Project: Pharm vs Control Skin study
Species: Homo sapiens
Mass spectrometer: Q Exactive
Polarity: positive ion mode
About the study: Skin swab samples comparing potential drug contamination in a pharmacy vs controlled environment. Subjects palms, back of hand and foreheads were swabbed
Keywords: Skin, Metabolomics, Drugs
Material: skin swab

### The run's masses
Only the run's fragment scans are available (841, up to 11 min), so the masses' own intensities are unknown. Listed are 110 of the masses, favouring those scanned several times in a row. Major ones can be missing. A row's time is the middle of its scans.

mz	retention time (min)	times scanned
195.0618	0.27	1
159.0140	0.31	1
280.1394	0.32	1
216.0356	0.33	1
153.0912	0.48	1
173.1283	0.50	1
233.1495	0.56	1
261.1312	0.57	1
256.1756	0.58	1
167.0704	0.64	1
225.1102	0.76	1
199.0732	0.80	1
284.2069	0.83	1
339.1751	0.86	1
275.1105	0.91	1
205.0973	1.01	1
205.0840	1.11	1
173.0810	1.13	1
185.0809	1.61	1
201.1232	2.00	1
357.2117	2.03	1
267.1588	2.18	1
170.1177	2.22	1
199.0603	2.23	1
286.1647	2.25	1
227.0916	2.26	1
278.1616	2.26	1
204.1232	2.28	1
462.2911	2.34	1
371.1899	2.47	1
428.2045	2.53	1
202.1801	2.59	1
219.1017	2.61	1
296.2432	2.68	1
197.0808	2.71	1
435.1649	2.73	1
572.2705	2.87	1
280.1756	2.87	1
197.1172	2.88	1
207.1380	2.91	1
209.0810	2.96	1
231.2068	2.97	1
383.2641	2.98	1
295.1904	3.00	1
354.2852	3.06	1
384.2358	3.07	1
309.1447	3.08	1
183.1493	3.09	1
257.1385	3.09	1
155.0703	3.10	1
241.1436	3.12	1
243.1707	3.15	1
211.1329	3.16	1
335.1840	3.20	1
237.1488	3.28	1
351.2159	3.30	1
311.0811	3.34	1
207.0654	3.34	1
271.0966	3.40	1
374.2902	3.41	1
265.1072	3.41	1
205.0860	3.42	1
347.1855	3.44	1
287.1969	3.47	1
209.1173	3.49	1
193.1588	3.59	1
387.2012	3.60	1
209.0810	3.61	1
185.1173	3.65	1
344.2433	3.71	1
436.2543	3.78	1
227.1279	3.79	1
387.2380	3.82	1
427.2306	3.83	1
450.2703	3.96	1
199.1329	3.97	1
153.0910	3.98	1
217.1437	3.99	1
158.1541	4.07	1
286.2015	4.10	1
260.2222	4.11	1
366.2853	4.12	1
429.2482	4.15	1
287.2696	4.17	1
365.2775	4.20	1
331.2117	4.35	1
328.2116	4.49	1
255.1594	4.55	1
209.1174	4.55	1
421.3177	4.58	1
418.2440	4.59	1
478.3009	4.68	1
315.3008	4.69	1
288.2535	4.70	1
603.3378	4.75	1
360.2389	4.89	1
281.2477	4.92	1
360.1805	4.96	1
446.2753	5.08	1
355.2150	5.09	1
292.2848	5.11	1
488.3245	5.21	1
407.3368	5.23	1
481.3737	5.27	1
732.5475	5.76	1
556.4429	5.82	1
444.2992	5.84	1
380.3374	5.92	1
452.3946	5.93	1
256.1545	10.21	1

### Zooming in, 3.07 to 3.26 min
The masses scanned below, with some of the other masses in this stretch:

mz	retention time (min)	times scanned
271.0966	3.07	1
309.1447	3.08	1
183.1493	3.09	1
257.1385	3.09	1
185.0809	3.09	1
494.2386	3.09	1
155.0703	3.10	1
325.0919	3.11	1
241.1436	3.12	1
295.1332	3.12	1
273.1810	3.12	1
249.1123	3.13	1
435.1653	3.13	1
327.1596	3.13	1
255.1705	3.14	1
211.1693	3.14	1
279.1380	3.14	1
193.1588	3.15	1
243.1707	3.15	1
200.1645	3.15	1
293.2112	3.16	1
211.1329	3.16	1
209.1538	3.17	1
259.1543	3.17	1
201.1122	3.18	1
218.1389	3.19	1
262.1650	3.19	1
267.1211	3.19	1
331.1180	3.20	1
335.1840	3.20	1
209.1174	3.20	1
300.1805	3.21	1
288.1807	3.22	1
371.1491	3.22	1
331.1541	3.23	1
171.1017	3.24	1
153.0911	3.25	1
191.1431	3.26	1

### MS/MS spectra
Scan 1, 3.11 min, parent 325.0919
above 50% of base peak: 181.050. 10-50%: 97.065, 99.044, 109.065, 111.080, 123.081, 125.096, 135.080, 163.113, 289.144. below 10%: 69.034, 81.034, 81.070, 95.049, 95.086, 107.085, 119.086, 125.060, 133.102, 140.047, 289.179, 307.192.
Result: Ion formula C15H17O8+; adduct and structure open. Confidence 0.94.
Peak formulas, by exact mass: 181.050: C9H9O4+ | 163.113: C11H15O+ | 135.080: C9H11O+ | 133.102: C10H13+ | 125.096: C8H13O+ | 125.060: C7H9O2+ | 123.081: C8H11O+ | 119.086: C9H11+ | 111.080: C7H11O+ | 109.065: C7H9O+ | 107.085: C8H11+ | 99.044: C5H7O2+ | 97.065: C6H9O+ | 95.086: C7H11+ | 95.049: C6H7O+ | 81.070: C6H9+ | 81.034: C5H5O+ | 69.034: C4H5O+

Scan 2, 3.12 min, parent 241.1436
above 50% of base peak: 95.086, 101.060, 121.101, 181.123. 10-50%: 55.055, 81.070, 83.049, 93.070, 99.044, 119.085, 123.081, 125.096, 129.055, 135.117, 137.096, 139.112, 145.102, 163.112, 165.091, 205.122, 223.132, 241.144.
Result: Ion formula C13H21O4+; adduct and structure open. Confidence 0.99.
Peak formulas, by exact mass: 241.144: precursor | 205.122: C13H17O2+ | 181.123: C11H17O2+ | 165.091: C10H13O2+ | 163.112: C11H15O+ | 145.102: C11H13+ | 139.112: C9H15O+ | 137.096: C9H13O+ | 135.117: C10H15+ | 129.055: C6H9O3+ | 125.096: C8H13O+ | 123.081: C8H11O+ | 121.101: C9H13+ | 119.085: C9H11+ | 101.060: C5H9O2+ | 99.044: C5H7O2+ | 95.086: C7H11+ | 93.070: C7H9+ | 83.049: C5H7O+ | 81.070: C6H9+ | 55.055: C4H7+

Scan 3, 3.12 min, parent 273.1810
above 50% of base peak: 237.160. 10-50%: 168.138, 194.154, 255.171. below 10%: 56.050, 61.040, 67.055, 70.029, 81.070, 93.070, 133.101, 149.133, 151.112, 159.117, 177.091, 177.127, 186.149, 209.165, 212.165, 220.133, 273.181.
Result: Tentatively N-octanoylglutamine, CCCCCCCC(=O)NC(CCC(N)=O)C(=O)O (C13H24N2O4, [M+H]+). This scan alone may not settle the call. Confidence 0.58.
Candidates for C13H24N2O4 [M+H]+, with the chance of each: N-octanoylglutamine, CCCCCCCC(=O)NC(CCC(N)=O)C(=O)O (0.58) | something else (0.42)
Peak formulas, by exact mass: 273.181: precursor | 255.171: C13H23N2O3+ | 237.160: C13H21N2O2+ | 212.165: C12H22NO2+ | 194.154: C12H20NO+ | 186.149: C10H20NO2+ | 168.138: C10H18NO+

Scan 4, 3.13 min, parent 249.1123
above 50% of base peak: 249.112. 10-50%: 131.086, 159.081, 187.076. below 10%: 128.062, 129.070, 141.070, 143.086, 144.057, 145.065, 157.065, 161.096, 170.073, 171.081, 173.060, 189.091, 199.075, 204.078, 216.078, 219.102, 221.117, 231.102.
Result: Ion formula C14H17O4+; adduct and structure open. Confidence 1.00.
Peak formulas, by exact mass: 249.112: precursor | 231.102: C14H15O3+ | 221.117: C13H17O3+ | 219.102: C13H15O3+ | 216.078: C13H12O3+• | 204.078: C12H12O3+• | 199.075: C13H11O2+ | 189.091: C12H13O2+ | 187.076: C12H11O2+ | 173.060: C11H9O2+ | 171.081: C12H11O+ | 170.073: C12H10O+• | 161.096: C11H13O+ | 159.081: C11H11O+ | 157.065: C11H9O+ | 145.065: C10H9O+ | 144.057: C10H8O+• | 143.086: C11H11+ | 141.070: C11H9+ | 131.086: C10H11+ | 129.070: C10H9+

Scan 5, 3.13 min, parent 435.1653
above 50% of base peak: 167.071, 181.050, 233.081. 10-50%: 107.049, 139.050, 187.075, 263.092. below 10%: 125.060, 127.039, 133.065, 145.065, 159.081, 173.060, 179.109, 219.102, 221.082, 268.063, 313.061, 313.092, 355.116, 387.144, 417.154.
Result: Likely formula C22H26O9 ([M+H]+, ion C22H27O9+). Confidence 0.95.
Candidates for C22H26O9 [M+H]+, with the chance of each: Ciwujiatone, COc1cc(C(=O)C2COC(c3cc(OC)c(O)c(OC)c3)C2CO)cc(OC)c1O (0.49) | something else (0.51)
Peak formulas, by exact mass: 417.154: C22H25O8+ | 387.144: C21H23O7+ | 313.092: C14H17O8+ | 263.092: C14H15O5+ | 233.081: C13H13O4+ | 221.082: C12H13O4+ | 219.102: C13H15O3+ | 187.075: C12H11O2+ | 181.050: C9H9O4+ | 173.060: C11H9O2+ | 167.071: C9H11O3+ | 159.081: C11H11O+ | 145.065: C10H9O+ | 133.065: C9H9O+ | 127.039: C6H7O3+ | 125.060: C7H9O2+ | 107.049: C7H7O+

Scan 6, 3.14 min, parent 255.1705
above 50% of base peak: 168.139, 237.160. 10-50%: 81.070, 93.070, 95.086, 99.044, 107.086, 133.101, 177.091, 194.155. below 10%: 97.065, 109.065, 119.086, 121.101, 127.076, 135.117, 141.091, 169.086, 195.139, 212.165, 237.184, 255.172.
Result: Comes out with scan 3, and together they fit one molecule, C13H24N2O4, as [M+H]+ there and [M+H-H2O]+ here. That would make the ion C13H23N2O3+.
Peak formulas, by exact mass: 255.172: precursor | 237.160: C13H21N2O2+ | 212.165: C12H22NO2+ | 195.139: C12H19O2+ | 194.155: C12H20NO+ | 177.091: C11H13O2+ | 169.086: C9H13O3+ | 168.139: C10H18NO+ | 141.091: C8H13O2+ | 135.117: C10H15+ | 133.101: C10H13+ | 127.076: C7H11O2+ | 121.101: C9H13+ | 119.086: C9H11+ | 109.065: C7H9O+ | 107.086: C8H11+ | 99.044: C5H7O2+ | 97.065: C6H9O+ | 95.086: C7H11+ | 93.070: C7H9+ | 81.070: C6H9+

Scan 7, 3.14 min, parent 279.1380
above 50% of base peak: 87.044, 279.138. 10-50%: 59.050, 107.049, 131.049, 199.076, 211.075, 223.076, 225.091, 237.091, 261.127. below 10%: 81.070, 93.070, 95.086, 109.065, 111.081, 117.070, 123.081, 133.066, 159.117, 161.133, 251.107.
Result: Ion formula C19H19O2+; adduct and structure open. Confidence 1.00.
Peak formulas, by exact mass: 279.138: precursor | 261.127: C19H17O+ | 251.107: C17H15O2+ | 237.091: C16H13O2+ | 225.091: C15H13O2+ | 223.076: C15H11O2+ | 211.075: C14H11O2+ | 199.076: C13H11O2+ | 159.117: C12H15+ | 133.066: C9H9O+ | 131.049: C9H7O+ | 123.081: C8H11O+ | 117.070: C9H9+ | 111.081: C7H11O+ | 109.065: C7H9O+ | 107.049: C7H7O+ | 95.086: C7H11+ | 93.070: C7H9+ | 87.044: C4H7O2+ | 81.070: C6H9+ | 59.050: C3H7O+

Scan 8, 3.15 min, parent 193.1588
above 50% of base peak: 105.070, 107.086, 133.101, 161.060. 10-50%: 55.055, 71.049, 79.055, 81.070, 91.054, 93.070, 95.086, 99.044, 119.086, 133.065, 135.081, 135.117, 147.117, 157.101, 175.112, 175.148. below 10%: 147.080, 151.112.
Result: Ion formula C13H21O+; adduct and structure open. Confidence 1.00.
Peak formulas, by exact mass: 175.148: C13H19+ | 151.112: C10H15O+ | 147.117: C11H15+ | 135.117: C10H15+ | 135.081: C9H11O+ | 133.101: C10H13+ | 119.086: C9H11+ | 107.086: C8H11+ | 105.070: C8H9+ | 95.086: C7H11+ | 93.070: C7H9+ | 91.054: C7H7+ | 81.070: C6H9+ | 79.055: C6H7+ | 71.049: C4H7O+ | 55.055: C4H7+

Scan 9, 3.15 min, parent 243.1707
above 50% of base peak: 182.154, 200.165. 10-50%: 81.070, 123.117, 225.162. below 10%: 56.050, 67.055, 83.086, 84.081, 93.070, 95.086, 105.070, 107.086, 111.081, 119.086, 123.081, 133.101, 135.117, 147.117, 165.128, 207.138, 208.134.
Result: Likely formula C12H22N2O3 ([M+H]+, ion C12H23N2O3+). Confidence 0.90.
Peak formulas, by exact mass: 200.165: C11H22NO2+ | 182.154: C11H20NO+ | 147.117: C11H15+ | 135.117: C10H15+ | 133.101: C10H13+ | 123.117: C9H15+ | 111.081: C7H11O+ | 95.086: C7H11+ | 84.081: C5H10N+ | 83.086: C6H11+ | 81.070: C6H9+ | 67.055: C5H7+ | 56.050: C3H6N+

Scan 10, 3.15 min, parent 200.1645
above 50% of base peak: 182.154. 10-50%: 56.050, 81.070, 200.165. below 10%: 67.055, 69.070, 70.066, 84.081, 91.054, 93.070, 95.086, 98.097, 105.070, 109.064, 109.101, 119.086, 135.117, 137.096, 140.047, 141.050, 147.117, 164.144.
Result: Ion formula C11H22NO2+; adduct and structure open. Confidence 1.00.
Peak formulas, by exact mass: 200.165: precursor | 182.154: C11H20NO+ | 164.144: C11H18N+ | 137.096: C9H13O+ | 135.117: C10H15+ | 95.086: C7H11+ | 84.081: C5H10N+ | 81.070: C6H9+ | 70.066: C4H8N+ | 67.055: C5H7+ | 56.050: C3H6N+

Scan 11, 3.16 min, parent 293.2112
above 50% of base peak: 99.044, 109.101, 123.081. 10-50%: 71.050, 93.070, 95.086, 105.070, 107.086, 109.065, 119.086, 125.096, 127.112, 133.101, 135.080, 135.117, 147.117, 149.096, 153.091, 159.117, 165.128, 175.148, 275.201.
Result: Ion formula C18H29O3+; adduct and structure open. Confidence 1.00.
Peak formulas, by exact mass: 275.201: C18H27O2+ | 175.148: C13H19+ | 165.128: C11H17O+ | 159.117: C12H15+ | 153.091: C9H13O2+ | 149.096: C10H13O+ | 147.117: C11H15+ | 135.117: C10H15+ | 135.080: C9H11O+ | 133.101: C10H13+ | 127.112: C8H15O+ | 125.096: C8H13O+ | 123.081: C8H11O+ | 119.086: C9H11+ | 109.101: C8H13+ | 109.065: C7H9O+ | 107.086: C8H11+ | 105.070: C8H9+ | 99.044: C5H7O2+ | 95.086: C7H11+ | 93.070: C7H9+ | 71.050: C4H7O+

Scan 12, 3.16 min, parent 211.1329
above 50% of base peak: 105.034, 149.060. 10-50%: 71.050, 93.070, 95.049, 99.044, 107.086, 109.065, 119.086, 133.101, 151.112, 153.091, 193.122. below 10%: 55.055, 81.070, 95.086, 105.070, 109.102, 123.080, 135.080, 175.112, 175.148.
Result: Ion formula C12H19O3+; adduct and structure open. Confidence 1.00.
Peak formulas, by exact mass: 193.122: C12H17O2+ | 175.112: C12H15O+ | 153.091: C9H13O2+ | 151.112: C10H15O+ | 149.060: C9H9O2+ | 135.080: C9H11O+ | 133.101: C10H13+ | 123.080: C8H11O+ | 119.086: C9H11+ | 109.102: C8H13+ | 109.065: C7H9O+ | 107.086: C8H11+ | 105.070: C8H9+ | 105.034: C7H5O+ | 99.044: C5H7O2+ | 95.086: C7H11+ | 95.049: C6H7O+ | 93.070: C7H9+ | 81.070: C6H9+ | 71.050: C4H7O+ | 55.055: C4H7+

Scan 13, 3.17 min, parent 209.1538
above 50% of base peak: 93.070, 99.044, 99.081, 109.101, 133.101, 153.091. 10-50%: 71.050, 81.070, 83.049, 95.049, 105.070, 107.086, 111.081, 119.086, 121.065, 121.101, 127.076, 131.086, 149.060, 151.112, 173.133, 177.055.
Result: Ion formula C13H21O2+; adduct and structure open. May be an in-source fragment. Confidence 1.00.
Peak formulas, by exact mass: 173.133: C13H17+ | 153.091: C9H13O2+ | 151.112: C10H15O+ | 133.101: C10H13+ | 131.086: C10H11+ | 127.076: C7H11O2+ | 121.101: C9H13+ | 121.065: C8H9O+ | 119.086: C9H11+ | 111.081: C7H11O+ | 109.101: C8H13+ | 107.086: C8H11+ | 105.070: C8H9+ | 99.081: C6H11O+ | 99.044: C5H7O2+ | 95.049: C6H7O+ | 93.070: C7H9+ | 83.049: C5H7O+ | 81.070: C6H9+ | 71.050: C4H7O+

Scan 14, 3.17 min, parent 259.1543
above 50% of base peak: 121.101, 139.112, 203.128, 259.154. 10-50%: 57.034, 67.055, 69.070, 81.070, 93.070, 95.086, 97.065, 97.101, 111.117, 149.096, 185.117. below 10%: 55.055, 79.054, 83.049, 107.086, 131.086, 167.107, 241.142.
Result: Tentative composition C13H23O5+. Confidence 0.88.
Candidates for C13H22O5 [M+H]+, with the chance of each: 10-(oxiran-2-ylmethoxy)-10-oxodecanoic acid, O=C(O)CCCCCCCCC(=O)OCC1CO1 (0.25) | something else (0.75)
Peak formulas, by exact mass: 259.154: precursor | 203.128: C10H19O4+ | 185.117: C10H17O3+ | 167.107: C10H15O2+ | 149.096: C10H13O+ | 139.112: C9H15O+ | 131.086: C10H11+ | 121.101: C9H13+ | 111.117: C8H15+ | 107.086: C8H11+ | 97.101: C7H13+ | 97.065: C6H9O+ | 95.086: C7H11+ | 93.070: C7H9+ | 83.049: C5H7O+ | 81.070: C6H9+ | 79.054: C6H7+ | 69.070: C5H9+ | 67.055: C5H7+ | 57.034: C3H5O+ | 55.055: C4H7+

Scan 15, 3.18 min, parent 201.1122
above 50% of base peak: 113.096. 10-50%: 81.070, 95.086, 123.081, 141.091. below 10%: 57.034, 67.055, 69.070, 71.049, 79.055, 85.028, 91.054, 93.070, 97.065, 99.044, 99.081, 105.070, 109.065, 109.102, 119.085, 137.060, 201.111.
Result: Ion formula C10H17O4+; adduct and structure open. Confidence 1.00.
Peak formulas, by exact mass: 201.111: precursor | 141.091: C8H13O2+ | 137.060: C8H9O2+ | 123.081: C8H11O+ | 113.096: C7H13O+ | 99.081: C6H11O+ | 99.044: C5H7O2+ | 95.086: C7H11+ | 85.028: C4H5O2+ | 81.070: C6H9+ | 57.034: C3H5O+

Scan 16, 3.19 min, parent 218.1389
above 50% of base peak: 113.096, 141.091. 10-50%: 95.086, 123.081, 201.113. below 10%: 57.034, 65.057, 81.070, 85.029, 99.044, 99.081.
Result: Ion formula C10H20NO4+; adduct and structure open. Confidence 1.00.
Peak formulas, by exact mass: 201.113: C10H17O4+ | 141.091: C8H13O2+ | 123.081: C8H11O+ | 113.096: C7H13O+ | 99.044: C5H7O2+ | 95.086: C7H11+ | 85.029: C4H5O2+ | 81.070: C6H9+

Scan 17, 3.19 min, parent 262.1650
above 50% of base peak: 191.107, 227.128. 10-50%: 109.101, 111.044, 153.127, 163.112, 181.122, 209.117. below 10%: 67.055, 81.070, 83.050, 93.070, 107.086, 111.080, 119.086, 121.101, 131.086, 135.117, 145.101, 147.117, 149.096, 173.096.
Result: Likely formula C12H20O5 ([M+NH4]+, ion C12H24NO5+). Confidence 0.99.
Peak formulas, by exact mass: 227.128: C12H19O4+ | 209.117: C12H17O3+ | 191.107: C12H15O2+ | 181.122: C11H17O2+ | 173.096: C12H13O+ | 163.112: C11H15O+ | 153.127: C10H17O+ | 147.117: C11H15+ | 145.101: C11H13+ | 135.117: C10H15+ | 111.080: C7H11O+ | 111.044: C6H7O2+ | 109.101: C8H13+ | 67.055: C5H7+

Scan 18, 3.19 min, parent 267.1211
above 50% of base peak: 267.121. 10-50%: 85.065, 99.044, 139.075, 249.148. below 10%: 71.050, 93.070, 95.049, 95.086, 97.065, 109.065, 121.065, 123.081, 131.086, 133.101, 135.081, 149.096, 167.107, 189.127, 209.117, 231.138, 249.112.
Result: Elutes with scan 17, and the two masses fit one molecule, C12H20O5, as [M+NH4]+ there and [M+Na]+ here. That would make the ion C12H20NaO5+.
Peak formulas, by exact mass: 267.121: precursor | 209.117: C12H17O3+ | 167.107: C10H15O2+ | 149.096: C10H13O+ | 139.075: C8H11O2+ | 135.081: C9H11O+ | 133.101: C10H13+ | 131.086: C10H11+ | 123.081: C8H11O+ | 121.065: C8H9O+ | 109.065: C7H9O+ | 99.044: C5H7O2+ | 97.065: C6H9O+ | 95.086: C7H11+ | 95.049: C6H7O+ | 93.070: C7H9+ | 85.065: C5H9O+ | 71.050: C4H7O+

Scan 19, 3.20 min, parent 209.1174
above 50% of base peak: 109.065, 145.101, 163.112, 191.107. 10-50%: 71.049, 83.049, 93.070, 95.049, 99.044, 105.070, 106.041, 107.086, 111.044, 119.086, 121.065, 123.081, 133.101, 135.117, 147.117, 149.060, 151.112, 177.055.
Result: Comes out with scan 17, and the two masses fit one molecule, C12H20O5, as [M+NH4]+ there and [M+H-2H2O]+ here. So this ion is probably C12H17O3+.
Peak formulas, by exact mass: 191.107: C12H15O2+ | 163.112: C11H15O+ | 151.112: C10H15O+ | 149.060: C9H9O2+ | 147.117: C11H15+ | 145.101: C11H13+ | 135.117: C10H15+ | 133.101: C10H13+ | 123.081: C8H11O+ | 121.065: C8H9O+ | 119.086: C9H11+ | 111.044: C6H7O2+ | 109.065: C7H9O+ | 107.086: C8H11+ | 106.041: C7H6O+• | 105.070: C8H9+ | 99.044: C5H7O2+ | 95.049: C6H7O+ | 93.070: C7H9+ | 83.049: C5H7O+ | 71.049: C4H7O+

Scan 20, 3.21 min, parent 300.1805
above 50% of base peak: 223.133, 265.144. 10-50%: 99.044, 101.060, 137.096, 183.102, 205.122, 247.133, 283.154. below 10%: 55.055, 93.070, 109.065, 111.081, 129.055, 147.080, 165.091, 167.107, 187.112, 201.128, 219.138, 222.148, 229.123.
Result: Ion formula C15H26NO5+; adduct and structure open. Confidence 1.00.
Peak formulas, by exact mass: 283.154: C15H23O5+ | 265.144: C15H21O4+ | 247.133: C15H19O3+ | 229.123: C15H17O2+ | 223.133: C13H19O3+ | 205.122: C13H17O2+ | 201.128: C14H17O+ | 187.112: C13H15O+ | 183.102: C10H15O3+ | 165.091: C10H13O2+ | 147.080: C10H11O+ | 137.096: C9H13O+ | 129.055: C6H9O3+ | 101.060: C5H9O2+ | 99.044: C5H7O2+ | 55.055: C4H7+

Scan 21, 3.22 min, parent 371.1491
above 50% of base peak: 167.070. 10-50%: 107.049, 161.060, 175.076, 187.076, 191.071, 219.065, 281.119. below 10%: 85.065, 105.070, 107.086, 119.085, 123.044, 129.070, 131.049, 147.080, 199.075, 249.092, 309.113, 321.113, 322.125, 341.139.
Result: Tentative composition C21H23O6+. Confidence 0.88.
Peak formulas, by exact mass: 341.139: C20H21O5+ | 321.113: C20H17O4+ | 309.113: C19H17O4+ | 249.092: C17H13O2+ | 219.065: C12H11O4+ | 199.075: C13H11O2+ | 191.071: C11H11O3+ | 187.076: C12H11O2+ | 175.076: C11H11O2+ | 167.070: C9H11O3+ | 161.060: C10H9O2+ | 147.080: C10H11O+ | 131.049: C9H7O+ | 129.070: C10H9+ | 123.044: C7H7O2+ | 119.085: C9H11+ | 107.086: C8H11+ | 107.049: C7H7O+ | 105.070: C8H9+ | 85.065: C5H9O+

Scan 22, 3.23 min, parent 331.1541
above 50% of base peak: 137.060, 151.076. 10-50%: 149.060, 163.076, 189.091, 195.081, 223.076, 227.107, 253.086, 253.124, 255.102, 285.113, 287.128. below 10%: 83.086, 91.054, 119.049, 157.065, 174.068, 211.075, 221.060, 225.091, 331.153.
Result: Ion formula C19H23O5+; adduct and structure open. Confidence 1.00.
Peak formulas, by exact mass: 331.153: precursor | 287.128: C17H19O4+ | 285.113: C17H17O4+ | 255.102: C16H15O3+ | 253.124: C17H17O2+ | 253.086: C16H13O3+ | 227.107: C15H15O2+ | 225.091: C15H13O2+ | 211.075: C14H11O2+ | 195.081: C14H11O+ | 189.091: C12H13O2+ | 163.076: C10H11O2+ | 157.065: C11H9O+ | 151.076: C9H11O2+ | 149.060: C9H9O2+ | 137.060: C8H9O2+ | 119.049: C8H7O+ | 91.054: C7H7+ | 83.086: C6H11+

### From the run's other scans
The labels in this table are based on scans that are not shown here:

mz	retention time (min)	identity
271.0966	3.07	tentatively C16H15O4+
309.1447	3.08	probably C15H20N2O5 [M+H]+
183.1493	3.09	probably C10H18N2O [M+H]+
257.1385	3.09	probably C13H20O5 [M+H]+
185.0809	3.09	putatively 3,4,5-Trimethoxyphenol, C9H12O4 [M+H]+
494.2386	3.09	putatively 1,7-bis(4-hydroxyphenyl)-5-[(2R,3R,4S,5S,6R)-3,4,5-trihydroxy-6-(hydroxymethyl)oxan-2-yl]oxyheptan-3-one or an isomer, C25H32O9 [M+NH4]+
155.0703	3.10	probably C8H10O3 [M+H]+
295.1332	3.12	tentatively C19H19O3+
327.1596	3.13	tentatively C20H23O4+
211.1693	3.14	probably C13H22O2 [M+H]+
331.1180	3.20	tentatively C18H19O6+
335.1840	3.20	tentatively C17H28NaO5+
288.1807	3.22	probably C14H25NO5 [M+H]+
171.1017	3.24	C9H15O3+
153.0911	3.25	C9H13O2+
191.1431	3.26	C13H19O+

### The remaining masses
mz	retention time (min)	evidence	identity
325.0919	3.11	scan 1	C15H17O8+
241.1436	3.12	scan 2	C13H21O4+
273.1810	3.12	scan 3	tentatively N-octanoylglutamine, C13H24N2O4 [M+H]+
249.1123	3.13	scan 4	C14H17O4+
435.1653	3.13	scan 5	probably C22H26O9 [M+H]+
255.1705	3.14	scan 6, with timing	probably [M+H-H2O]+ of the molecule that gives 273.1810 (tentatively N-octanoylglutamine)
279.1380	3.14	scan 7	C19H19O2+
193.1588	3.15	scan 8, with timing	probably [M+H-H2O]+ of the molecule that gives 211.1693 (C13H22O2)
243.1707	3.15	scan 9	probably C12H22N2O3 [M+H]+
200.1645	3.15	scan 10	C11H22NO2+
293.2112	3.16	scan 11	C18H29O3+
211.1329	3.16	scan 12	C12H19O3+
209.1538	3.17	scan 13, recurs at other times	C13H21O2+ (perhaps background, or a peak's tail)
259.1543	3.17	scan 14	tentatively C13H23O5+
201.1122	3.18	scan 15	C10H17O4+
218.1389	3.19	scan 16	C10H20NO4+
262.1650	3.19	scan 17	probably C12H20O5 [M+NH4]+
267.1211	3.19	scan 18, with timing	probably [M+Na]+ of the molecule that gives 262.1650 (C12H20O5)
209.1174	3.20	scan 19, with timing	probably [M+H-2H2O]+ of the molecule that gives 262.1650 (C12H20O5)
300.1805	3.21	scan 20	C15H26NO5+
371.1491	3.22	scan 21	tentatively C21H23O6+
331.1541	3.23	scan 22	C19H23O5+

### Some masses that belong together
- At 3.12 min, 2 masses probably come from one molecule, tentatively N-octanoylglutamine (C13H24N2O4): 273.1810 [M+H]+ and 255.1705 [M+H-H2O]+.
- At 3.14 min, 2 masses probably come from one molecule, C13H22O2: 211.1693 [M+H]+ and 193.1588 [M+H-H2O]+.
- At 3.19 min, 3 masses probably come from one molecule, C12H20O5: 262.1650 [M+NH4]+, 267.1211 [M+Na]+ and 209.1174 [M+H-2H2O]+.